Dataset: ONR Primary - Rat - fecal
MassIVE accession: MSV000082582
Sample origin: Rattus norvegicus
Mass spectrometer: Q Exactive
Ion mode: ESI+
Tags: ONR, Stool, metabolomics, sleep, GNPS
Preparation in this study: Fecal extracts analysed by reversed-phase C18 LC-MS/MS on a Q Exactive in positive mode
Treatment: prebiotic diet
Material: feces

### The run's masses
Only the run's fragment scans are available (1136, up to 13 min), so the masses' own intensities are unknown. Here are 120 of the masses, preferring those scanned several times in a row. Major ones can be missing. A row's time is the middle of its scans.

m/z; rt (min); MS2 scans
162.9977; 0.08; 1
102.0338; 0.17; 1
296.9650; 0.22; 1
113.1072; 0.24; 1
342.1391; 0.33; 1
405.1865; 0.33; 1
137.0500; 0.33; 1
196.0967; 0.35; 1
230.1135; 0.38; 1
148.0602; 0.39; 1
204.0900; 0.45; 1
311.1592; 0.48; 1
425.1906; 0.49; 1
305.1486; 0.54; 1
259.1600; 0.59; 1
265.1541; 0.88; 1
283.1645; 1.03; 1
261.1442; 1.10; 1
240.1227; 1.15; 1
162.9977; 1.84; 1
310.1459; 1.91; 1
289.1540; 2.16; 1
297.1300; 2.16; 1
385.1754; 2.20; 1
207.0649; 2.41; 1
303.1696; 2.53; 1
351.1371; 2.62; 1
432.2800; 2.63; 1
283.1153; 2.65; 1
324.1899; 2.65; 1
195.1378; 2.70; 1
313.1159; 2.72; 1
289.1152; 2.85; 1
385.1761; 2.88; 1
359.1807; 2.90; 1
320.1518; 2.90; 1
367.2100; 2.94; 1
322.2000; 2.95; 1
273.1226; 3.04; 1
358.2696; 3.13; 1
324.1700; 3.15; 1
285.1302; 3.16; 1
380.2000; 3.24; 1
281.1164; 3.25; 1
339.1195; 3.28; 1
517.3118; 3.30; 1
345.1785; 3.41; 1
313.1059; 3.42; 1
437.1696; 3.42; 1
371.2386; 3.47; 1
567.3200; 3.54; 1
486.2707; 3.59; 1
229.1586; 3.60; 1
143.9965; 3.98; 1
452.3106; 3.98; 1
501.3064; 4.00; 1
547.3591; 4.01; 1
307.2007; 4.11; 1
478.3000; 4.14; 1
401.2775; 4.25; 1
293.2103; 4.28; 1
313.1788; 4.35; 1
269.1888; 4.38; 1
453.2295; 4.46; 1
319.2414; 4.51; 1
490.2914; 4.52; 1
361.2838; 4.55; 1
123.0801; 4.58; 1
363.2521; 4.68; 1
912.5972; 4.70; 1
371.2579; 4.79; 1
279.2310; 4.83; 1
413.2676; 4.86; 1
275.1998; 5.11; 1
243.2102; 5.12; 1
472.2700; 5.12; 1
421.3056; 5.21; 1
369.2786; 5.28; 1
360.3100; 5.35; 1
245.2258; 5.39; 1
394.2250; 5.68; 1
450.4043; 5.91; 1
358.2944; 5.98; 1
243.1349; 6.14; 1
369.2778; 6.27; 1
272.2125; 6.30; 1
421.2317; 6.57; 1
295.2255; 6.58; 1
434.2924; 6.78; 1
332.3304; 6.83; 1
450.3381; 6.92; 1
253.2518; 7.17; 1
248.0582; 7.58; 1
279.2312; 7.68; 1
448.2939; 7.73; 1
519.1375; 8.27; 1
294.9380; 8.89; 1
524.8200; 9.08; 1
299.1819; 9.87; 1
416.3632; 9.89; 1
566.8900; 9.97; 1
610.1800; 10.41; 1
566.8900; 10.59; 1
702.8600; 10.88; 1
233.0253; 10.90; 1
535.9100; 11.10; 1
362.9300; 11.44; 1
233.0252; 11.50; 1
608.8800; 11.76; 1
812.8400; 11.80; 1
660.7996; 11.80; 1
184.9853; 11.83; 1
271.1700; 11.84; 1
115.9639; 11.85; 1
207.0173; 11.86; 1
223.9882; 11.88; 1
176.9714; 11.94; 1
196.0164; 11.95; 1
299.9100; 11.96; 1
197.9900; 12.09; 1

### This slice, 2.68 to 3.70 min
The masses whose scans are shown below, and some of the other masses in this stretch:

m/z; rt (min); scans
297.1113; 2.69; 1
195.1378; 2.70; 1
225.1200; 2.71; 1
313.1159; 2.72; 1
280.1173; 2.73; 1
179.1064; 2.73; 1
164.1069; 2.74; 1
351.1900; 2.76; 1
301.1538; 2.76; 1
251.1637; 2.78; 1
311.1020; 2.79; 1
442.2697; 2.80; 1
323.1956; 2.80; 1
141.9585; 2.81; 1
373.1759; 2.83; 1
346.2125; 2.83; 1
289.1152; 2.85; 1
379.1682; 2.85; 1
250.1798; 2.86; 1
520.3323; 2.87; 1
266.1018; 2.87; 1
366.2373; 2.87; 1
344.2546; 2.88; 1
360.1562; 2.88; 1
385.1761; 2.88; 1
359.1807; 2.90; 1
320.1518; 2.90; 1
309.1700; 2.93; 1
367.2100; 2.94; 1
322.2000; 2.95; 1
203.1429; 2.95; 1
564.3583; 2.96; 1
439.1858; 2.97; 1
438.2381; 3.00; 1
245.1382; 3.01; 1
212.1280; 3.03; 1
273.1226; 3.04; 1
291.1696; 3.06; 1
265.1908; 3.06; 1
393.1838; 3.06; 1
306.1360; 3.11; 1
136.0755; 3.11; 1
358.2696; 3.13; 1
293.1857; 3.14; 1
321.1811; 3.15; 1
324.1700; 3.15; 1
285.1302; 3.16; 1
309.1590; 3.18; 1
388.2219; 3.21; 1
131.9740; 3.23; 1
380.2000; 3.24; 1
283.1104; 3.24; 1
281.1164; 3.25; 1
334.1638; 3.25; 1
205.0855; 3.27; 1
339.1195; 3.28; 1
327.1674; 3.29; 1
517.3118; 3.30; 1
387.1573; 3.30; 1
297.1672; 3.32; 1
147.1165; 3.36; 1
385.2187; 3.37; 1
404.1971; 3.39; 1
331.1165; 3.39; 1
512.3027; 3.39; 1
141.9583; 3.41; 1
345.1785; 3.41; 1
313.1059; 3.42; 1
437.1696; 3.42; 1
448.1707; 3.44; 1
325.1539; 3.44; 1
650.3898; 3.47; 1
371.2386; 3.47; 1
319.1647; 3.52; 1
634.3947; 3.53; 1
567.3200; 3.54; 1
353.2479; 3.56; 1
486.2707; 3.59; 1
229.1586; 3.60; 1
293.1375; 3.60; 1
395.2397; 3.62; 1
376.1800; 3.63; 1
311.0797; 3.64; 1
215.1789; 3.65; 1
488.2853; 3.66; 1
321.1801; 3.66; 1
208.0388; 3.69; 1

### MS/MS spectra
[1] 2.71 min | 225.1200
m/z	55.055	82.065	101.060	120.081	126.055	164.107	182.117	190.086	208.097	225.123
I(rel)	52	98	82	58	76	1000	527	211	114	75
Ion C11H17N2O3+, likely [M+H]+ of C11H16N2O3; structure open. Estimated probability 0.87.
Annotated peaks:
- 55.055 C4H7+
- 82.065 C5H8N+
- 101.060 C5H9O2+
- 120.081 C8H10N+
- 126.055 C6H8NO2+ (loss of C5H9NO)
- 164.107 C10H14NO+ (loss of CH3NO2)
- 182.117 C10H16NO2+ (loss of HNCO)
- 190.086 C11H12NO2+ (loss of H2O + NH3)
- 208.097 C11H14NO3+ (loss of NH3)
- 225.123 C11H17N2O3+ precursor

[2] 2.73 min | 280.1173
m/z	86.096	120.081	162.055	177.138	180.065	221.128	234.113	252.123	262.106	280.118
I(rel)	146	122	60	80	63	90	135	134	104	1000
The ion is C14H18NO5+. Estimated probability 0.98.
Annotated peaks:
- 86.096 C5H12N+
- 120.081 C8H10N+
- 162.055 C9H8NO2+
- 180.065 C9H10NO3+
- 234.113 C13H16NO3+ (loss of CH2O2)
- 252.123 C13H18NO4+ (loss of CO)
- 262.106 C14H16NO4+ (loss of H2O)
- 280.118 C14H18NO5+ precursor

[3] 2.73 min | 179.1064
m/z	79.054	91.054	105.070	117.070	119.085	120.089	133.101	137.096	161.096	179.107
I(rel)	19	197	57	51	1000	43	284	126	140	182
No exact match. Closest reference: 3-hydroxy-4,6-nonadienoic acid, CCC=CC=CC(O)CC(=O)O ([M+H-H2O]+ 153.0910), shifted by +26.0157 (+C2H2). That gives C11H15O2+. Likely change: C2H2 more (two carbons and a double bond). The scaffold is a hypothesis.
Annotated peaks:
- 79.054 C6H7+
- 91.054 C7H7+ (loss of C4H8O2)
- 105.070 C8H9+ (loss of C3H6O2)
- 117.070 C9H9+ (loss of C2H6O2)
- 119.085 C9H11+ (loss of C2H4O2)
- 133.101 C10H13+ (loss of CH2O2)
- 137.096 C9H13O+ (loss of C2H2O)
- 161.096 C11H13O+ (loss of H2O)
- 179.107 C11H15O2+ precursor

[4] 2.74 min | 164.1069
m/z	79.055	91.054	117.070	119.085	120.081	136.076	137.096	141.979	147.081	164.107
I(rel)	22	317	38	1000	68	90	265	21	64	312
The ion is C10H14NO+. Estimated probability 0.95.
Annotated peaks:
- 91.054 C7H7+ (loss of C3H7NO)
- 119.085 C9H11+ (loss of CH3NO)
- 120.081 C8H10N+ (loss of C2H4O)
- 136.076 C8H10NO+ (loss of C2H4)
- 137.096 C9H13O+ (loss of HCN)
- 147.081 C10H11O+ (loss of NH3)
- 164.107 C10H14NO+ precursor

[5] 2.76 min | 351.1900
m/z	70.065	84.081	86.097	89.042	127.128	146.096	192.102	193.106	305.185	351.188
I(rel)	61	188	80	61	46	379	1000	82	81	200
Ion C18H27N2O5+, likely [M+H]+ of C18H26N2O5; structure open. Estimated probability 0.84. Likely class: Carboxylic acids and derivatives.
Candidates for C18H26N2O5 [M+H]+, with the chance of each:
- CC(C)CC(NC(=O)C(C)NC(Cc1ccccc1)C(=O)O)C(=O)O (in silico) (0.09)
- CCC(C)C(NC(=O)C(C)NC(Cc1ccccc1)C(=O)O)C(=O)O (in silico) (0.03)
- none of these (0.88)
Annotated peaks:
- 70.065 C4H8N+
- 84.081 C5H10N+
- 86.097 C5H12N+
- 146.096 C10H12N+
- 192.102 C11H14NO2+
- 305.185 C17H25N2O3+ (loss of CH2O2)
- 351.188 C18H27N2O5+ precursor

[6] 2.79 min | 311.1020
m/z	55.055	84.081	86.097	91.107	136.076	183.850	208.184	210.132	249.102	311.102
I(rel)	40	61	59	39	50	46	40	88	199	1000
Small ions: 86.097 C5H12N+, 84.081 C5H10N+, 55.055 C4H7+. Possible markers: 86.097 (leucine or isoleucine immonium), 84.081 (lysine or pipecolate immonium).

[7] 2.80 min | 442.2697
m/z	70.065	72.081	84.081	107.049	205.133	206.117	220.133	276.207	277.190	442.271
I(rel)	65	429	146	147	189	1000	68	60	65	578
Ion C25H36N3O4+, likely [M+H]+ of C25H35N3O4; structure open. Estimated probability 0.95. Likely class: Phenols.
Candidates for C25H35N3O4 [M+H]+, with the chance of each:
- NCCCCN(CCCNC(=O)CCc1ccc(O)cc1)C(=O)CCc1ccc(O)cc1 (in silico) (0.17)
- O=C(CCc1ccc(O)cc1)NCCCCNCCCNC(=O)CCc1ccc(O)cc1 (in silico) (0.03)
- none of these (0.80)
Annotated peaks:
- 70.065 C4H8N+
- 72.081 C4H10N+
- 84.081 C5H10N+
- 107.049 C7H7O+
- 205.133 C12H17N2O+
- 206.117 C12H16NO2+
- 220.133 C13H18NO2+
- 276.207 C16H26N3O+
- 277.190 C16H25N2O2+
- 442.271 C25H36N3O4+ precursor

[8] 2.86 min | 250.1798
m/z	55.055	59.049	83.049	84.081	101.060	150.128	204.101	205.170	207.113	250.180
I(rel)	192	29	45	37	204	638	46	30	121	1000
The ion is C15H24NO2+. Estimated probability 1.00.
Annotated peaks:
- 55.055 C4H7+
- 59.049 C3H7O+
- 83.049 C5H7O+
- 84.081 C5H10N+
- 101.060 C5H9O2+
- 150.128 C10H16N+
- 250.180 C15H24NO2+ precursor

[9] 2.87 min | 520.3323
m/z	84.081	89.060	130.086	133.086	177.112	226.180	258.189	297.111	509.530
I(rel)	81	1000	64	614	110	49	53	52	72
[M+NH4]+ of C22H46O12: undecaethylene glycol, OCCOCCOCCOCCOCCOCCOCCOCCOCCOCCOCCO. Estimated probability 0.93. Likely class: Organooxygen compounds.
Candidates for C22H46O12 [M+NH4]+, with the chance of each:
- undecaethylene glycol, OCCOCCOCCOCCOCCOCCOCCOCCOCCOCCOCCO (0.93)
- none of these (0.07)
Annotated peaks:
- 89.060 C4H9O2+ (*CCOCCO)
- 133.086 C6H13O3+ (*CCOCCOCCO)
- 177.112 C8H17O4+ (*CCOCCOCCOCCO)
- 226.180 C13H24NO2+

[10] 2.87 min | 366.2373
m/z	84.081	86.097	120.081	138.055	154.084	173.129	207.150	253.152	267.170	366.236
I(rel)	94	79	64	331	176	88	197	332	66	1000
Ion C17H33N3NaO4+, likely [M+Na]+ of C17H33N3O4; structure open. Estimated probability 0.85. Likely class: Polypeptides. Another ion of the same compound would help confirm this.
Annotated peaks:
- 84.081 C5H10N+
- 86.097 C5H12N+
- 120.081 C8H10N+
- 138.055 C7H8NO2+
- 154.084 C6H13NNaO2+
- 173.129 C8H17N2O2+
- 207.150 C12H19N2O+
- 253.152 C11H22N2NaO3+
- 267.170 C14H23N2O3+
- 366.236 C17H33N3NaO4+ precursor

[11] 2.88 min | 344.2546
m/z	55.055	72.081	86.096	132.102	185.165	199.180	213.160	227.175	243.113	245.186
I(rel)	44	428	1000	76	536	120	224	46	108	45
Appears at about the same time as scan 10, and together they fit one molecule, C17H33N3O4, as [M+Na]+ there and [M+H]+ here. Tentatively Val-Leu-Ile, CCC(C)C(NC(=O)C(CC(C)C)NC(=O)C(N)C(C)C)C(=O)O or a related isomer (C17H33N3O4, [M+H]+). Estimated probability 0.51. Likely class: Polypeptides.
Annotated peaks:
- 55.055 C4H7+
- 72.081 C4H10N+
- 86.096 C5H12N+
- 132.102 C6H14NO2+
- 185.165 C10H21N2O+
- 199.180 C11H23N2O+
- 213.160 C11H21N2O2+
- 227.175 C12H23N2O2+
- 245.186 C12H25N2O3+ (loss of C5H9NO)

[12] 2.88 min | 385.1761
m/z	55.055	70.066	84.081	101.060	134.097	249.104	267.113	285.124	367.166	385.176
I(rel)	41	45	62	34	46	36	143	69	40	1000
Ranked ion formulas (unconfirmed): C21H25N2O5+, score 0.44. Precursor loses H2O to 367.166. Small ions: 134.097 C9H12N+, 101.060 C5H9O2+, 84.081 C5H10N+, 70.066 C4H8N+, 55.055 C4H7+. Possible markers: 84.081 (lysine or pipecolate immonium), 70.066 (proline immonium).

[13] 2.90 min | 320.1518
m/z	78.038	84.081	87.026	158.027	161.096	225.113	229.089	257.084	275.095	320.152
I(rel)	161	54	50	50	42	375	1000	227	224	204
Ion C14H26NO5S+, likely [M+H]+ of C14H25NO5S; structure open. Estimated probability 0.70.
Candidates for C14H25NO5S [M+H]+, with the chance of each:
- NCCSC(CC(=O)CCCCCCCC(=O)O)C(=O)O (in silico) (0.17)
- none of these (0.83)
Annotated peaks:
- 78.038 C2H8NS+
- 84.081 C5H10N+
- 87.026 C4H7S+
- 158.027 C6H8NO2S+
- 161.096 C11H13O+
- 225.113 C12H17O4+
- 229.089 C11H17O3S+ (loss of C3H9NO2)
- 257.084 C12H17O4S+
- 275.095 C12H19O5S+ (loss of C2H7N)
- 320.152 C14H26NO5S+ precursor

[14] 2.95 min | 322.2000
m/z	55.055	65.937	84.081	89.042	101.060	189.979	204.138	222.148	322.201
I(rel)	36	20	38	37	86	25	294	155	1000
The ion is C18H28NO4+. Estimated probability 1.00.
Annotated peaks:
- 55.055 C4H7+
- 84.081 C5H10N+
- 101.060 C5H9O2+
- 204.138 C13H18NO+
- 222.148 C13H20NO2+
- 322.201 C18H28NO4+ precursor

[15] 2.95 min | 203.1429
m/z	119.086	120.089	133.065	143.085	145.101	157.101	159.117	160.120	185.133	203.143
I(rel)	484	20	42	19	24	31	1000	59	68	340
The ion is C14H19O+. Estimated probability 0.99.
Annotated peaks:
- 119.086 C9H11+ (loss of C5H8O)
- 133.065 C9H9O+ (loss of C5H10)
- 159.117 C12H15+ (loss of C2H4O)
- 185.133 C14H17+ (loss of H2O)
- 203.143 C14H19O+ precursor

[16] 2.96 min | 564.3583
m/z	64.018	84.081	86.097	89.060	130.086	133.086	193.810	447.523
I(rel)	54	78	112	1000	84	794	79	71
[M+NH4]+ of C24H50O13, probably dodecaethylene glycol, OCCOCCOCCOCCOCCOCCOCCOCCOCCOCCOCCOCCO. Estimated probability 0.76. Likely class: Organooxygen compounds.
Candidates for C24H50O13 [M+NH4]+, with the chance of each:
- dodecaethylene glycol, OCCOCCOCCOCCOCCOCCOCCOCCOCCOCCOCCOCCO (0.76)
- none of these (0.24)
Annotated peaks:
- 89.060 C4H9O2+ (*CCOCCO)
- 133.086 C6H13O3+ (*CCOCCOCCO)

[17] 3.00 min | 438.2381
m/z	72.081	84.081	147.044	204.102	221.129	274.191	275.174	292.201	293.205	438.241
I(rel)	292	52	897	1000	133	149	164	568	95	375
C25H31N3O4, [M+H]+: Dicoumaroyl Spermidine or an isomer (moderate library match). O=C(C=Cc1ccc(O)cc1)NCCCCNCCCNC(=O)C=Cc1ccc(O)cc1. Compound class: Benzene and substituted derivatives.
Annotated peaks:
- 72.081 C4H10N+
- 147.044 C9H7O2+
- 204.102 C12H14NO2+
- 221.129 C12H17N2O2+
- 274.191 C16H24N3O+
- 275.174 C16H23N2O2+
- 292.201 C16H26N3O2+
- 438.241 C25H32N3O4+ precursor

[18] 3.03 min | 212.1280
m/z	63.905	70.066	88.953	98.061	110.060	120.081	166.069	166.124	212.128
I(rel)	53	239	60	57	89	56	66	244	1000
The ion is C11H18NO3+. Estimated probability 1.00.
Candidates for C11H17NO3 [M+H]+, with the chance of each:
- 4-methyl-2-(pent-4-ynoylamino)pentanoic acid, C#CCCC(=O)NC(CC(C)C)C(=O)O (0.12)
- 3-methyl-2-(pent-4-ynoylamino)pentanoic acid, C#CCCC(=O)NC(C(=O)O)C(C)CC (0.05)
- none of these (0.83)
Annotated peaks:
- 70.066 C4H8N+
- 98.061 C5H8NO+
- 110.060 C6H8NO+
- 120.081 C8H10N+ (loss of C3H8O3)
- 166.124 C10H16NO+ (loss of CH2O2)
- 212.128 C11H18NO3+ precursor

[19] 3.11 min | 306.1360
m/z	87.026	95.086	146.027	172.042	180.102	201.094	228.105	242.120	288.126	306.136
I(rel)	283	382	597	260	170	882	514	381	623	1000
Ion C13H24NO5S+, likely [M+H]+ of C13H23NO5S; structure open. Estimated probability 0.98. Likely class: Carboxylic acids and derivatives.
Annotated peaks:
- 87.026 C4H7S+
- 95.086 C7H11+
- 146.027 C5H8NO2S+
- 172.042 C7H10NO2S+
- 180.102 C10H14NO2+
- 201.094 C10H17O2S+
- 228.105 C11H18NO2S+ (loss of C2H6O3)
- 242.120 C12H20NO2S+ (loss of CH2O2 + H2O)
- 288.126 C13H22NO4S+ (loss of H2O)
- 306.136 C13H24NO5S+ precursor

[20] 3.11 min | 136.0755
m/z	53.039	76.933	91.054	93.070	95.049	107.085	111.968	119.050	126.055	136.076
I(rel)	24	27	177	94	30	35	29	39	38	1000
The ion is C8H10NO+. Estimated probability 0.99.
Annotated peaks:
- 53.039 C4H5+ (loss of C4H5NO)
- 91.054 C7H7+ (loss of CH3NO)
- 93.070 C7H9+ (loss of HNCO)
- 95.049 C6H7O+ (loss of C2H3N)
- 119.050 C8H7O+ (loss of NH3)
- 136.076 C8H10NO+ precursor

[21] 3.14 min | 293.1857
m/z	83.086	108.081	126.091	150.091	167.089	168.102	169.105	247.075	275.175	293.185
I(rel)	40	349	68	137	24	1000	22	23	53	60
The ion is C16H25N2O3+. Estimated probability 0.98.
Annotated peaks:
- 83.086 C6H11+
- 108.081 C7H10N+
- 126.091 C7H12NO+
- 150.091 C9H12NO+
- 168.102 C9H14NO2+
- 275.175 C16H23N2O2+ (loss of H2O)
- 293.185 C16H25N2O3+ precursor

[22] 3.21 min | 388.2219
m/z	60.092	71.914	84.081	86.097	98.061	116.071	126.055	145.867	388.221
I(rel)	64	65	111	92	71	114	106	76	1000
Tentative composition C21H30N3O4+. Estimated probability 0.68.
Annotated peaks:
- 84.081 C5H10N+
- 86.097 C5H12N+
- 98.061 C5H8NO+
- 116.071 C5H10NO2+
- 126.055 C6H8NO2+
- 388.221 C21H30N3O4+ precursor

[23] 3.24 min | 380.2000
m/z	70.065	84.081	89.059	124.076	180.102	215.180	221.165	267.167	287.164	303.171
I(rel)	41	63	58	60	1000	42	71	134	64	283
Ranked ion formulas (unconfirmed): C19H30N3O3S+, score 0.16. Small ions: 124.076 C7H10NO+, 89.059 C4H9O2+, 84.081 C5H10N+.

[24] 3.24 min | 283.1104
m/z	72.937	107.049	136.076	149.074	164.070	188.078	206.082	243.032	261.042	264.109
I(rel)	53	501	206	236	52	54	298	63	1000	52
Ion C13H19N2O3S+, likely [M+H]+ of C13H18N2O3S; structure open. Estimated probability 0.87. Likely class: Carboxylic acids and derivatives.
Candidates for C13H18N2O3S [M+H]+, with the chance of each:
- O=C(CCNC(=O)Cc1ccc(O)cc1)NCCS (in silico) (0.19)
- none of these (0.81)
Annotated peaks:
- 107.049 C7H7O+
- 136.076 C8H10NO+
- 149.074 C5H13N2OS+
- 164.070 C9H10NO2+
- 206.082 C11H12NO3+ (loss of C2H7NS)

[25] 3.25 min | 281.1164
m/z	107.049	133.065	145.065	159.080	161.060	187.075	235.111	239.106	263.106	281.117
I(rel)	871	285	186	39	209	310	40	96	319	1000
The ion is C18H17O3+. Estimated probability 1.00.
Annotated peaks:
- 107.049 C7H7O+
- 133.065 C9H9O+
- 145.065 C10H9O+
- 159.080 C11H11O+
- 161.060 C10H9O2+
- 187.075 C12H11O2+ (loss of C6H6O)
- 235.111 C17H15O+ (loss of CH2O2)
- 239.106 C16H15O2+ (loss of C2H2O)
- 263.106 C18H15O2+ (loss of H2O)
- 281.117 C18H17O3+ precursor

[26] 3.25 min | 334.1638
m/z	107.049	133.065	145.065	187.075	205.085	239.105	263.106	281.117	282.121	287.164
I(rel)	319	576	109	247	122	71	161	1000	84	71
Ion C18H24NO5+, likely [M+NH4]+ of C18H20O5; structure open. Estimated probability 0.98.
Annotated peaks:
- 107.049 C7H7O+
- 133.065 C9H9O+
- 145.065 C10H9O+
- 187.075 C12H11O2+
- 205.085 C12H13O3+
- 263.106 C18H15O2+
- 281.117 C18H17O3+ (loss of 2 H2O + NH3)

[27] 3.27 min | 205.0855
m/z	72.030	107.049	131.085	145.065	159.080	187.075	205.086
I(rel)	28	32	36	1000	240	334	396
The ion is C12H13O3+. Estimated probability 1.00.
Annotated peaks:
- 145.065 C10H9O+ (loss of C2H4O2)
- 159.080 C11H11O+ (loss of CH2O2)
- 187.075 C12H11O2+ (loss of H2O)
- 205.086 C12H13O3+ precursor

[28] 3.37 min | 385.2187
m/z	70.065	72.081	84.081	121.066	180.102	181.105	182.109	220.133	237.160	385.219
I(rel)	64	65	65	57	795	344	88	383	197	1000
Small ions: 84.081 C5H10N+, 72.081 C4H10N+, 70.065 C4H8N+.

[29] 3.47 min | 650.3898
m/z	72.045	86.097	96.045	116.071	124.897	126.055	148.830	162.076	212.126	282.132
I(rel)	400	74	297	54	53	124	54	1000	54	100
Ranked ion formulas (unconfirmed): C35H56NO10+, score 0.51. Assuming C35H56NO10+: peaks explained: 282.132 C14H20NO5+, 162.076 C6H12NO4+.

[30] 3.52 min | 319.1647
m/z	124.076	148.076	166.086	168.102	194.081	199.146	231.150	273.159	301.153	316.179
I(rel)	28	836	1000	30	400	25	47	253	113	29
Ion C17H23N2O4+, likely [M+H]+ of C17H22N2O4; structure open. Estimated probability 0.95.
Annotated peaks:
- 148.076 C9H10NO+
- 166.086 C9H12NO2+
- 194.081 C10H12NO3+
- 231.150 C14H19N2O+ (loss of C3H4O3)
- 273.159 C16H21N2O2+ (loss of CH2O2)

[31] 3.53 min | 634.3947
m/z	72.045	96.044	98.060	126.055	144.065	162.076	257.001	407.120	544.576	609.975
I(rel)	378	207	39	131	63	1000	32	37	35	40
Ranked ion formulas (unconfirmed): C35H56NO9+, score 0.59. Small ions: 144.065 C6H10NO3+, 126.055 C6H8NO2+, 96.044 C5H6NO+, 72.045 C3H6NO+.

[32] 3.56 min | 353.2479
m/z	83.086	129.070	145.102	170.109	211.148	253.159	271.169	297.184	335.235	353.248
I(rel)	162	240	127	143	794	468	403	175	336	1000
The ion is C24H33O2+. Estimated probability 0.94. Likely class: Steroids and steroid derivatives.
Annotated peaks:
- 83.086 C6H11+
- 129.070 C10H9+
- 145.102 C11H13+
- 170.109 C13H14+•
- 211.148 C16H19+
- 253.159 C18H21O+
- 271.169 C18H23O2+ (loss of C6H10)
- 297.184 C20H25O2+ (loss of C4H8)
- 335.235 C24H31O+ (loss of H2O)
- 353.248 C24H33O2+ precursor

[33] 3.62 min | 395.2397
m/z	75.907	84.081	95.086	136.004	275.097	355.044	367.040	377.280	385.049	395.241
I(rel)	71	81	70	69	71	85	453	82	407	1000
Small ions: 95.086 C7H11+, 84.081 C5H10N+. Possible markers: 84.081 (lysine or pipecolate immonium).

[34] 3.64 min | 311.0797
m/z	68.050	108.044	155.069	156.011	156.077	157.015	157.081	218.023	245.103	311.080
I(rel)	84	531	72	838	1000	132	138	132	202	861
[M+H]+ of C12H14N4O4S, probably Sulfadimethoxine, COc1cc(NS(=O)(=O)c2ccc(N)cc2)nc(OC)n1. Estimated probability 0.79. Likely class: Benzene and substituted derivatives.
Candidates for C12H14N4O4S [M+H]+, with the chance of each:
- Sulfadimethoxine, COc1cc(NS(=O)(=O)c2ccc(N)cc2)nc(OC)n1 (0.79)
- sulphamoprine, COc1cc(OC)nc(NS(=O)(=O)c2ccc(N)cc2)n1 (0.09)
- Sulfadoxine, COc1ncnc(NS(=O)(=O)c2ccc(N)cc2)c1OC (0.05)
- none of these (0.07)
Annotated peaks:
- 68.050 C4H6N+
- 108.044 C6H6NO+
- 156.011 C6H6NO2S+ (*S(=O)(=O)c1ccc(N)cc1)
- 156.077 C6H10N3O2+ (*Nc1cc(OC)nc(OC)n1)
- 218.023 C6H8N3O4S+ (*S(=O)(=O)Nc1cc(OC)nc(OC)n1)
- 245.103 C12H13N4O2+ (loss of H2O2S)
- 311.080 C12H15N4O4S+ precursor

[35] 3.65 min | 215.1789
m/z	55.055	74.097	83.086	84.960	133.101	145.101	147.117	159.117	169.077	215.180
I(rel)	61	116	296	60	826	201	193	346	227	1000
The ion is C16H23+. Estimated probability 1.00.
Annotated peaks:
- 55.055 C4H7+
- 83.086 C6H11+
- 133.101 C10H13+ (loss of C6H10)
- 145.101 C11H13+ (loss of C5H10)
- 147.117 C11H15+ (loss of C5H8)
- 159.117 C12H15+ (loss of C4H8)
- 215.180 C16H23+ precursor

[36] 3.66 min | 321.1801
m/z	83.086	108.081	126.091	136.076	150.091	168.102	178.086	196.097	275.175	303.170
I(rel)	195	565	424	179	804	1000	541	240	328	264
Ion C17H25N2O4+, likely [M+H]+ of C17H24N2O4; structure open. Estimated probability 0.92.
Annotated peaks:
- 83.086 C6H11+
- 108.081 C7H10N+
- 126.091 C7H12NO+
- 136.076 C8H10NO+
- 150.091 C9H12NO+
- 168.102 C9H14NO2+
- 178.086 C10H12NO2+
- 196.097 C10H14NO3+
- 275.175 C16H23N2O2+ (loss of CH2O2)
- 303.170 C17H23N2O3+ (loss of H2O)

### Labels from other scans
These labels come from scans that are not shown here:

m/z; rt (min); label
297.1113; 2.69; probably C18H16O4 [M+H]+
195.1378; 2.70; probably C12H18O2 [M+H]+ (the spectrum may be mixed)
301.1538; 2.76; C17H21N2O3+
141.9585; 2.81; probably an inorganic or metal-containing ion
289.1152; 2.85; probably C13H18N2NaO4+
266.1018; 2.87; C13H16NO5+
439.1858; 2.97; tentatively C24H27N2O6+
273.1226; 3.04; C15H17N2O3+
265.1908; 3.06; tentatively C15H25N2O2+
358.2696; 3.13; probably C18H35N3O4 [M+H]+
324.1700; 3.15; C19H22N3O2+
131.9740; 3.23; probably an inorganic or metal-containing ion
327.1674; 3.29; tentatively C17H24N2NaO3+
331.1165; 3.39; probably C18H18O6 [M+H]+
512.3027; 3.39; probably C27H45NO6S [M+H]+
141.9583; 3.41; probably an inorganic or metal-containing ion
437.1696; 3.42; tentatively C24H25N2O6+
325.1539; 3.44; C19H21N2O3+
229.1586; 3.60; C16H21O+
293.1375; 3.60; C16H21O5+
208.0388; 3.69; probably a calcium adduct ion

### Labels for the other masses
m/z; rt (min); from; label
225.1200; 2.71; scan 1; probably C11H16N2O3 [M+H]+
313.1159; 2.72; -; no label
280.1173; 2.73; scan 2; C14H18NO5+
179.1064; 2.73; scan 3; C11H15O2+
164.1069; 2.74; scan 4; C10H14NO+
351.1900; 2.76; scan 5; probably C18H26N2O5 [M+H]+
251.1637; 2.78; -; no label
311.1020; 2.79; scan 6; no label
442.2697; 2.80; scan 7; probably C25H35N3O4 [M+H]+
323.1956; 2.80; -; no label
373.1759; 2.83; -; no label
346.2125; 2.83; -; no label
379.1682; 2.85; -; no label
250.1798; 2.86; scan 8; C15H24NO2+
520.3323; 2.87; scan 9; undecaethylene glycol, C22H46O12 [M+NH4]+, usually a lab contaminant
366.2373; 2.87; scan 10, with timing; probably [M+Na]+ of the molecule that gives 344.2546 (tentatively Val-Leu-Ile or an isomer)
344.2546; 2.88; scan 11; tentatively Val-Leu-Ile or an isomer, C17H33N3O4 [M+H]+
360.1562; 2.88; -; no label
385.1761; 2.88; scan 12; no label
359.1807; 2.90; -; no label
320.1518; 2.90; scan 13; probably C14H25NO5S [M+H]+
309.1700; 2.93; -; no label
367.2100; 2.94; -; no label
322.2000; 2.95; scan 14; C18H28NO4+
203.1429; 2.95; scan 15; C14H19O+
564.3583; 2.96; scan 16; likely dodecaethylene glycol, C24H50O13 [M+NH4]+, usually a lab contaminant
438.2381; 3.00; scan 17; tentatively Dicoumaroyl Spermidine or an isomer, C25H31N3O4 [M+H]+
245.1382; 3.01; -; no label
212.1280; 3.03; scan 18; C11H18NO3+
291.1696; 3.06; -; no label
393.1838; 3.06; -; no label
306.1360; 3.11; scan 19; probably C13H23NO5S [M+H]+
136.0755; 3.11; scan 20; C8H10NO+
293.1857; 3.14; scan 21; C16H25N2O3+
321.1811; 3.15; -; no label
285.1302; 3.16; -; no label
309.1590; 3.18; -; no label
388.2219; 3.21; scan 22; tentatively C21H30N3O4+
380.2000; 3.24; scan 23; no label
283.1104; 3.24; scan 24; probably C13H18N2O3S [M+H]+
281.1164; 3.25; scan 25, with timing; probably [M+H-2H2O]+ of the molecule that gives 334.1638 (C18H20O5)
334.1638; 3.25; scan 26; probably C18H20O5 [M+NH4]+
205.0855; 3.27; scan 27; C12H13O3+
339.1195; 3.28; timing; probably [M+Na]+ of the molecule that gives 334.1638 (C18H20O5)
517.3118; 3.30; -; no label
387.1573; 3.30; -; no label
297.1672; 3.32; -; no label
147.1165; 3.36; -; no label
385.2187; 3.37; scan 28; no label
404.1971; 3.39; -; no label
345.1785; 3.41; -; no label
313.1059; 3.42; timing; probably [M+H-H2O]+ of the molecule that gives 331.1165 (C18H18O6)
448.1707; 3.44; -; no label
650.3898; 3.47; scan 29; no label
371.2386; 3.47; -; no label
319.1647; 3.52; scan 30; probably C17H22N2O4 [M+H]+
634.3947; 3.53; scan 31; no label
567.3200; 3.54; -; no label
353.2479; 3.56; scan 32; C24H33O2+
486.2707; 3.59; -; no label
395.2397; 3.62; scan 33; no label
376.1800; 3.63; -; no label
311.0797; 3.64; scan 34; likely Sulfadimethoxine, C12H14N4O4S [M+H]+, often an added standard
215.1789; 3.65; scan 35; C16H23+
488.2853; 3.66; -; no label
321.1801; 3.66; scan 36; probably C17H24N2O4 [M+H]+

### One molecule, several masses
- At 2.88 min, 2 masses probably come from one molecule, tentatively Val-Leu-Ile or an isomer (C17H33N3O4): 344.2546 [M+H]+ and 366.2373 [M+Na]+.
- At 3.25 min, 3 masses probably come from one molecule, C18H20O5: 334.1638 [M+NH4]+, 339.1195 [M+Na]+ and 281.1164 [M+H-2H2O]+.
- At 3.39 min, 2 masses probably come from one molecule, C18H18O6: 331.1165 [M+H]+ and 313.1059 [M+H-H2O]+.